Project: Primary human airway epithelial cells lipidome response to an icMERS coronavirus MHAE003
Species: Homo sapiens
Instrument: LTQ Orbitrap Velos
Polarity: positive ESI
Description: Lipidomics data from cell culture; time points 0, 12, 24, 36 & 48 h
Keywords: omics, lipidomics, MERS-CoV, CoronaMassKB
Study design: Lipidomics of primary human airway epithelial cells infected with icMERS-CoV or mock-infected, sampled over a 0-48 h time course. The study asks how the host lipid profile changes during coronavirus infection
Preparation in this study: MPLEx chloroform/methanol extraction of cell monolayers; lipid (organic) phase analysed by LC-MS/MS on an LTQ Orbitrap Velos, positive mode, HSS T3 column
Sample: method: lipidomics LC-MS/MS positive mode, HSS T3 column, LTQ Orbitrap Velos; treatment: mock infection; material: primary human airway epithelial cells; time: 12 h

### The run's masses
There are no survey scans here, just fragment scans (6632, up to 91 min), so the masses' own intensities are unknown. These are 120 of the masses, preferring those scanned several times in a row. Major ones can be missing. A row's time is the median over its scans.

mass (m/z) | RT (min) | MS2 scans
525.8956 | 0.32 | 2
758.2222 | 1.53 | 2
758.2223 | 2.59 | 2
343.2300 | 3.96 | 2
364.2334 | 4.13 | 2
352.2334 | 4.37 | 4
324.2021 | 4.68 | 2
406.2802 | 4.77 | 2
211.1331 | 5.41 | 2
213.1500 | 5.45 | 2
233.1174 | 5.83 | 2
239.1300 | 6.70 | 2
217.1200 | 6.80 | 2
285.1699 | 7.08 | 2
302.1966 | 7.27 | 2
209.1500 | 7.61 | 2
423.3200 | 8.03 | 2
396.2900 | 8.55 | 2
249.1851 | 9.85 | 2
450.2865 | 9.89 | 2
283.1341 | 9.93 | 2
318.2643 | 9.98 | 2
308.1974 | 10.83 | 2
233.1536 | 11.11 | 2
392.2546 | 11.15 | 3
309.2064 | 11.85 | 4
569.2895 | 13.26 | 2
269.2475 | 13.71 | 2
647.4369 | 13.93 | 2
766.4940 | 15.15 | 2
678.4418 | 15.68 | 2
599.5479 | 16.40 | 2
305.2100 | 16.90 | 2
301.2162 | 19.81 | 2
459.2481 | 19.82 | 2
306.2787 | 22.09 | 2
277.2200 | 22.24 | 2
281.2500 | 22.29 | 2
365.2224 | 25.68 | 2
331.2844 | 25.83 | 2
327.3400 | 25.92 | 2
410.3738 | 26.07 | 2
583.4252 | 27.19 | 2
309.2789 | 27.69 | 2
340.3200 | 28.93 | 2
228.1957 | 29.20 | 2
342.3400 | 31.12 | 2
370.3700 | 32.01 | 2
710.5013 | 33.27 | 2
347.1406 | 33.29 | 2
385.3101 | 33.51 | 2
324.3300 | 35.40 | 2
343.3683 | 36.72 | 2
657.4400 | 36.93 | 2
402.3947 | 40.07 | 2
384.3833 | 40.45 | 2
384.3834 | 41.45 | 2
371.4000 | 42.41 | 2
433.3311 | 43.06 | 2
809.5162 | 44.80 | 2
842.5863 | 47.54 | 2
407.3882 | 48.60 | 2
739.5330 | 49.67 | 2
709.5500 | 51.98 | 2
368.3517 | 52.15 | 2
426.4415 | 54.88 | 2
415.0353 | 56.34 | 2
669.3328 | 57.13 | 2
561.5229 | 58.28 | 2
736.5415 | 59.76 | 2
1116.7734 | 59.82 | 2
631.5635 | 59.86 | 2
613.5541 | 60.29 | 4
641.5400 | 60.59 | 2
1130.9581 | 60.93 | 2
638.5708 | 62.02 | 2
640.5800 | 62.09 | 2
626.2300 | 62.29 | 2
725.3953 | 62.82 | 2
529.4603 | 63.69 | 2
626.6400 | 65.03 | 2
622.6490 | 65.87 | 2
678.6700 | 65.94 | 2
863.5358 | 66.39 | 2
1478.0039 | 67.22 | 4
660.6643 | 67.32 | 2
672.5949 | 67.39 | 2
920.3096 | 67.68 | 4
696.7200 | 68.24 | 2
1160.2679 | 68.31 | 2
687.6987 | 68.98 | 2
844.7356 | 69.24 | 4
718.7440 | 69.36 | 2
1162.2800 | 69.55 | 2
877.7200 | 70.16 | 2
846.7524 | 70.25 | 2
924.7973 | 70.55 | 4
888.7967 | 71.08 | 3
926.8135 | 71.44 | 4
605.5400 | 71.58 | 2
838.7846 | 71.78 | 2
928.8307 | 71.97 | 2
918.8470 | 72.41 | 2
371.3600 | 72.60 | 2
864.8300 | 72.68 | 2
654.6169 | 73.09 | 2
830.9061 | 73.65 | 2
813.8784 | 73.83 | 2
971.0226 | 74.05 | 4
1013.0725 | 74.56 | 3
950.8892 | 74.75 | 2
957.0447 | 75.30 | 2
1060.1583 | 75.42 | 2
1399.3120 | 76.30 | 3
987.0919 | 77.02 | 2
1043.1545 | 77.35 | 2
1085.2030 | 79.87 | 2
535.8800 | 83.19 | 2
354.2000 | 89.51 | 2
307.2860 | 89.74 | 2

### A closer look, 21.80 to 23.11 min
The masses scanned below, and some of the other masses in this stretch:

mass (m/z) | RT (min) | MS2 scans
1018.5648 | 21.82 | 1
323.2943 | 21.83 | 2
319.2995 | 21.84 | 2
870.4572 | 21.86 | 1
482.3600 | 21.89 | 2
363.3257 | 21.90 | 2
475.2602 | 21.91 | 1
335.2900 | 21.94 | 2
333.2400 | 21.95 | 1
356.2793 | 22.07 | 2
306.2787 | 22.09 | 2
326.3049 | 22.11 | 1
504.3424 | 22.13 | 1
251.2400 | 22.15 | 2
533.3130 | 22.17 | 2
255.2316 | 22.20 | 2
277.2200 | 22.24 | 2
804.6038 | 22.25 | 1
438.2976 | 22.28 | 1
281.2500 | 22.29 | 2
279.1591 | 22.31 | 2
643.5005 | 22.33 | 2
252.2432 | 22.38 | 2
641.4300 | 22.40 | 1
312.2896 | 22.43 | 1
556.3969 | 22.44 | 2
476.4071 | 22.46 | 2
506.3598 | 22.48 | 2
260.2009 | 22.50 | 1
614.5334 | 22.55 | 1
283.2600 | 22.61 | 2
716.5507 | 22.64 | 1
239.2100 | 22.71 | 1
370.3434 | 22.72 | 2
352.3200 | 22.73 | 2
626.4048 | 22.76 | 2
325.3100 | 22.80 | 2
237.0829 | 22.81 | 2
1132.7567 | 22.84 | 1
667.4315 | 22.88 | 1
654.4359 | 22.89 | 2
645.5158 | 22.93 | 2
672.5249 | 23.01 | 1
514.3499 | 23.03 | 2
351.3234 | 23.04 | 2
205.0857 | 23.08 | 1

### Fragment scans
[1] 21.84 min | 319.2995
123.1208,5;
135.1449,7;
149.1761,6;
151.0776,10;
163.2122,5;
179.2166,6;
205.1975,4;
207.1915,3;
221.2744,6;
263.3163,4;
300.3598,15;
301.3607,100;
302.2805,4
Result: Ion formula C22H39O+; adduct and structure open. This scan alone may not settle the call. Much of the strong signal is not assigned to this ion.

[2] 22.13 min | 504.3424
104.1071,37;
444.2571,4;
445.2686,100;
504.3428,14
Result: C24H52NNaO6P+; most likely C24H52NO6P as [M+Na]+. No structure assigned. (p = 0.99). Class: Glycerophospholipids.
Peak assignments: m/z 104.1071 C5H14NO+ | m/z 445.2686 C21H43NaO6P+ (loss of C3H9N) | m/z 504.3428 precursor

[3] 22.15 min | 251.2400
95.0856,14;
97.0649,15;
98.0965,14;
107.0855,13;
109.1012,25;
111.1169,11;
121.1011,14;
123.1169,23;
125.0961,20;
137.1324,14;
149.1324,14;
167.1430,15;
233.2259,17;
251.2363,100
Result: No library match. Formula: undetermined.

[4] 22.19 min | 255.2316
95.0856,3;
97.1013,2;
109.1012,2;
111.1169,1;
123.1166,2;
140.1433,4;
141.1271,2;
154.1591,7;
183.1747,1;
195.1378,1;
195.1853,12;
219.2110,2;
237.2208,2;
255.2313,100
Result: C16H31O2+; most likely C16H30O2 as [M+H]+. No structure assigned.

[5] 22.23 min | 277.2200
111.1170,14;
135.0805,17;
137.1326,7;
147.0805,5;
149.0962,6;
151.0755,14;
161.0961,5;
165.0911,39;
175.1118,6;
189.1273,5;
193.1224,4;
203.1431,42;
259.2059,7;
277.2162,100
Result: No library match. Formula: undetermined.

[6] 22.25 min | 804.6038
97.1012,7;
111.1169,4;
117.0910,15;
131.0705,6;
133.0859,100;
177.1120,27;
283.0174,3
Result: [M+NH4]+ of C40H82O14; a weak lead is CCCCCCCCCCCCCCOCCOCCOCCOCCOCCOCCOCCOCCOCCOCCOCCOCCOCCO or something close to it. (p = 0.51). Class: Organooxygen compounds.
Peak assignments: m/z 97.1012 C7H13+ | m/z 111.1169 C8H15+ | m/z 117.0910 C6H13O2+ | m/z 131.0705 C6H11O3+ | m/z 133.0859 C6H13O3+ | m/z 177.1120 C8H17O4+

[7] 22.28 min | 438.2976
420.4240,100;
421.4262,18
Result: Ion formula C21H45NO6P+; adduct and structure open. This scan alone may not settle the call. Much of the strong signal is not assigned to this ion.

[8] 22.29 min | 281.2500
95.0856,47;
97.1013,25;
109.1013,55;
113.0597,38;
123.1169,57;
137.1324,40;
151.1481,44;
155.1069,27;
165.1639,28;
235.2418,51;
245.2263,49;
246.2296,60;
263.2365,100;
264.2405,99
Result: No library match. Formula: undetermined.

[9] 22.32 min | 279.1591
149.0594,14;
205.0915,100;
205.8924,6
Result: Ion formula probably C16H23O4+. Much of the strong signal is not assigned to this ion.

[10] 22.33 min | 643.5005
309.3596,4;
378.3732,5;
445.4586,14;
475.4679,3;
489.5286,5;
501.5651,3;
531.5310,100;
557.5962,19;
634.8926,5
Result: Likely inorganic or metal-containing ion. This scan alone may not settle the call. (p = 0.78)

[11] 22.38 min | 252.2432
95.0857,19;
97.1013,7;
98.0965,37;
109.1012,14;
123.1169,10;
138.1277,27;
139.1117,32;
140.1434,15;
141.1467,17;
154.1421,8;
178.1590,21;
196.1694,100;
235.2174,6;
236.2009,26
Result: Ion formula probably C15H30N3+. This scan alone may not settle the call.

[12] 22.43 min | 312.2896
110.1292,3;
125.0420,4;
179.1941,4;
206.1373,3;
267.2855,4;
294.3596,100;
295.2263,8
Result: Ion formula probably C19H38NO2+. Much of the strong signal is not assigned to this ion.

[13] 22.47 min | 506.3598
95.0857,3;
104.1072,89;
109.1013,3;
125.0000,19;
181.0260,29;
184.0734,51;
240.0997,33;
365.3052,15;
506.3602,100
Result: C26H53NO6P+; most likely C26H52NO6P as [M+H]+. No structure assigned. (p = 0.98). Class: Glycerophospholipids.
Peak assignments: m/z 104.1072 C5H14NO+ | m/z 125.0000 C2H6O4P+ | m/z 181.0260 C5H10O5P+ | m/z 184.0734 C5H15NO4P+ | m/z 240.0997 C8H19NO5P+ | m/z 365.3052 C23H41O3+ | m/z 506.3602 precursor

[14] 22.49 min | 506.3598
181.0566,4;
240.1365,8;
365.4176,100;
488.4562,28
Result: Ion formula probably C26H53NO6P+. Much of the strong signal is not assigned to this ion.

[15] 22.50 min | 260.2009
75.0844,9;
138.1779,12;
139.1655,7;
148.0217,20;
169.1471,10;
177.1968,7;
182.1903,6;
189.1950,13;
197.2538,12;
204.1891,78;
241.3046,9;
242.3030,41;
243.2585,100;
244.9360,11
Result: Ion formula probably C17H26NO+.

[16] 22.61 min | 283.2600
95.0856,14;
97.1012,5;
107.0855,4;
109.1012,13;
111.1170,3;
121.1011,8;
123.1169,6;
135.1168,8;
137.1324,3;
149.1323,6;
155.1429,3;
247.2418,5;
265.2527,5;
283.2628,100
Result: Ion formula probably C18H35O2+. (p = 0.77).
Peak assignments: m/z 95.0856 C7H11+ | m/z 97.1012 C7H13+ | m/z 107.0855 C8H11+ | m/z 109.1012 C8H13+ | m/z 111.1170 C8H15+ | m/z 121.1011 C9H13+ | m/z 123.1169 C9H15+ | m/z 135.1168 C10H15+ | m/z 137.1324 C10H17+ | m/z 149.1323 C11H17+ | m/z 155.1429 C10H19O+ | m/z 247.2418 C18H31+ (loss of 2 H2O) | m/z 265.2527 C18H33O+ (loss of H2O) | m/z 283.2628 precursor

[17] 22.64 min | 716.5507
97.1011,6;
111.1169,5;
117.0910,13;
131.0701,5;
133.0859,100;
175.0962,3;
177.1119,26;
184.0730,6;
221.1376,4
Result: [M+NH4]+ of C36H74O12; a weak lead is CCCCCCCCCCCCCCOCCOCCOCCOCCOCCOCCOCCOCCOCCOCCOCCO or something close to it. (p = 0.52). Class: Organooxygen compounds.
Peak assignments: m/z 97.1011 C7H13+ | m/z 111.1169 C8H15+ | m/z 117.0910 C6H13O2+ | m/z 131.0701 C6H11O3+ | m/z 133.0859 C6H13O3+ | m/z 177.1119 C8H17O4+

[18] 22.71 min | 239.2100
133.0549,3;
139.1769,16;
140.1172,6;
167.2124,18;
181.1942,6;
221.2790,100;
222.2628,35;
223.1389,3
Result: Ion formula probably C14H27N2O+. This scan alone may not settle the call. Much of the strong signal is not assigned to this ion.

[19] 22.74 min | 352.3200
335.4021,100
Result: Ion formula probably C22H42NO2+. Much of the strong signal is not assigned to this ion.

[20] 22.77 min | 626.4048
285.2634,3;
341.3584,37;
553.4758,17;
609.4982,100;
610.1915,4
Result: Ion formula C37H56NO7+; adduct and structure open. This scan alone may not settle the call. Much of the strong signal is not assigned to this ion.

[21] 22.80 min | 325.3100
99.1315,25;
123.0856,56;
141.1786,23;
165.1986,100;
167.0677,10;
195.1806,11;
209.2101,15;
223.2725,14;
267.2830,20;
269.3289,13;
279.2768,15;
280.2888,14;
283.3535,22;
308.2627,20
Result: Ion formula probably C21H41O2+. This scan alone may not settle the call. Much of the strong signal is not assigned to this ion.

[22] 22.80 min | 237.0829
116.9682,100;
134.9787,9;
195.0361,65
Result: Likely inorganic or metal-containing ion. (p = 0.93)

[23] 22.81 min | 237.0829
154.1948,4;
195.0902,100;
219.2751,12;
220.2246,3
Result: Likely inorganic or metal-containing ion. This scan alone may not settle the call. (p = 0.91)

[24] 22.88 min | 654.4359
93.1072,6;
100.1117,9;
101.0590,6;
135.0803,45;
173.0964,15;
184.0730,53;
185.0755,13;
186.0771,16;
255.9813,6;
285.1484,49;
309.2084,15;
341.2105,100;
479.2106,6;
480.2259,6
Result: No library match. Tentative formulas, best first: C32H65NO10P+, score 0.19. Low-mass fragments fit 100.1117 C6H14N+.

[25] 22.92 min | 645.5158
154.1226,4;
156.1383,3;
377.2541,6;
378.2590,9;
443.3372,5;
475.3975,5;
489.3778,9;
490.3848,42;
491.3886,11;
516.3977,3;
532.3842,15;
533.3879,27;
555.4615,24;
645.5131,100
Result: Likely inorganic or metal-containing ion. This scan alone may not settle the call. (p = 0.57)

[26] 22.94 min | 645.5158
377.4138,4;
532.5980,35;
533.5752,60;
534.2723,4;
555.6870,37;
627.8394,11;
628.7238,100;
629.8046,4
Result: Likely inorganic or metal-containing ion. This scan alone may not settle the call. (p = 0.72)

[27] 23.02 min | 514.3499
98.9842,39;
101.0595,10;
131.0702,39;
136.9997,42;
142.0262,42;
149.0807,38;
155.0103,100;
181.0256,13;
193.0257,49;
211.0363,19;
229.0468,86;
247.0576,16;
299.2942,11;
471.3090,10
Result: Ion formula probably C24H53NO8P+. (p = 0.77).
Peak assignments: m/z 98.9842 H4O4P+ | m/z 101.0595 C5H9O2+ | m/z 131.0702 C6H11O3+ | m/z 136.9997 C3H6O4P+ | m/z 149.0807 C6H13O4+ | m/z 155.0103 C3H8O5P+ | m/z 181.0256 C5H10O5P+ | m/z 193.0257 C6H10O5P+ | m/z 211.0363 C6H12O6P+ | m/z 229.0468 C6H14O7P+ | m/z 247.0576 C6H16O8P+ | m/z 299.2942 C19H39O2+ | m/z 471.3090 C22H48O8P+ (loss of C2H5N)

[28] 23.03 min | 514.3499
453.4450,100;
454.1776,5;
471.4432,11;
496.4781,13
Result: Ion formula probably C24H53NO8P+. This scan alone may not settle the call. Much of the strong signal is not assigned to this ion.

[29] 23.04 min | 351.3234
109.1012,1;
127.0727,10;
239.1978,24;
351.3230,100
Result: C19H39N6+; most likely C19H38N6 as [M+H]+. No structure assigned. (p = 0.80).
Peak assignments: m/z 239.1978 C11H23N6+ | m/z 351.3230 precursor
Structure candidates for C19H38N6 [M+H]+, most likely first: CC(C)(C)CC(C)(C)Nc1nc(N)nc(NC(C)(C)CC(C)(C)C)n1 (in silico) (0.18) | none of these (0.82)

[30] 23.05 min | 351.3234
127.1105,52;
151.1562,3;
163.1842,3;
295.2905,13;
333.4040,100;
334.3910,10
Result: Ion formula probably C19H39N6+. This scan alone may not settle the call. Much of the strong signal is not assigned to this ion.

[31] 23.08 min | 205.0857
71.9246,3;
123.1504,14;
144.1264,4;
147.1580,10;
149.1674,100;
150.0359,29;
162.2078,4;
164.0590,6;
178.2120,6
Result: Ion formula C12H13O3+; adduct and structure open. This scan alone may not settle the call. Much of the strong signal is not assigned to this ion.

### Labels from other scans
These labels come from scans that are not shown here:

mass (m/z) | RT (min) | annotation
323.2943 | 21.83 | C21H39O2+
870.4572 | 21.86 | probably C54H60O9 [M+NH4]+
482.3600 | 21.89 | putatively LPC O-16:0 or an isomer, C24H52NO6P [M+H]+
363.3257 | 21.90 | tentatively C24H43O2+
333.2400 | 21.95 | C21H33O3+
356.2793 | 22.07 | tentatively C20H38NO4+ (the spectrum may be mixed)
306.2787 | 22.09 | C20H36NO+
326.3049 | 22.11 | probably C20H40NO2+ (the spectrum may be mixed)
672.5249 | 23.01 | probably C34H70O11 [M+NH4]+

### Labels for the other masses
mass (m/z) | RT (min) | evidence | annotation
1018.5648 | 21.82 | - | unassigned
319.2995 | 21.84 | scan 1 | probably C22H39O+ (the spectrum may be mixed)
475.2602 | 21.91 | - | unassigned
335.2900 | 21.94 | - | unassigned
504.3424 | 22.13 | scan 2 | probably C24H52NO6P [M+Na]+
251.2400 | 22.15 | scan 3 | unassigned
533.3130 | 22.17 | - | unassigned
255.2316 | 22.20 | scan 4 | probably C16H30O2 [M+H]+
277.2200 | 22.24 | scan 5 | unassigned
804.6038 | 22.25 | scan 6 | tentatively CCCCCCCCCCCCCCOCCOCCOCCOCCOCCOCCOCCOCCOCCOCCOCCOCCOCCO or an isomer, C40H82O14 [M+NH4]+, usually a lab contaminant
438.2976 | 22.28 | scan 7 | probably C21H45NO6P+ (the spectrum may be mixed)
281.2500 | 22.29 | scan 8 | unassigned
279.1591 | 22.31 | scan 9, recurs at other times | tentatively C16H23O4+ (the spectrum may be mixed) (perhaps background, or a peak's tail)
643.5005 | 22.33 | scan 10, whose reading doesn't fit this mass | unassigned
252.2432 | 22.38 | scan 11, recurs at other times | tentatively C15H30N3+ (perhaps background, or a peak's tail)
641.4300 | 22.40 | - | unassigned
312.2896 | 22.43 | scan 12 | tentatively C19H38NO2+ (the spectrum may be mixed)
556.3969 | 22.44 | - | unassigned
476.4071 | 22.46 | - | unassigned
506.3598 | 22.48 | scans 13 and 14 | probably C26H52NO6P [M+H]+
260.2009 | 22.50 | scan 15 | tentatively C17H26NO+
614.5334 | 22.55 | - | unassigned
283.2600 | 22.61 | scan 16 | tentatively C18H35O2+
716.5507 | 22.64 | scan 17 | tentatively CCCCCCCCCCCCCCOCCOCCOCCOCCOCCOCCOCCOCCOCCOCCOCCO or an isomer, C36H74O12 [M+NH4]+, usually a lab contaminant
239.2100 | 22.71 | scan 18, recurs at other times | tentatively C14H27N2O+ (the spectrum may be mixed) (perhaps background, or a peak's tail)
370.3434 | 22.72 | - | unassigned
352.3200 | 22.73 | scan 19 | tentatively C22H42NO2+ (the spectrum may be mixed)
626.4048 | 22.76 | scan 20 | probably C37H56NO7+ (the spectrum may be mixed)
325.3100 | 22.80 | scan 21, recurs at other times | tentatively C21H41O2+ (the spectrum may be mixed) (perhaps background, or a peak's tail)
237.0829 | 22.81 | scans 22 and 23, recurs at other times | probably an inorganic or metal-containing ion (perhaps background, or a peak's tail)
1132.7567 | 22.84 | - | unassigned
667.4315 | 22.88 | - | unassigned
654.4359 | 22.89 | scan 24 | unassigned
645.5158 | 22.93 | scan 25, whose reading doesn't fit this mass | unassigned
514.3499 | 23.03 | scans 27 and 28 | tentatively C24H53NO8P+
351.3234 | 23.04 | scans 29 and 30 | probably C19H38N6 [M+H]+
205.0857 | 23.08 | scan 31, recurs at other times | probably C12H13O3+ (the spectrum may be mixed) (perhaps background, or a peak's tail)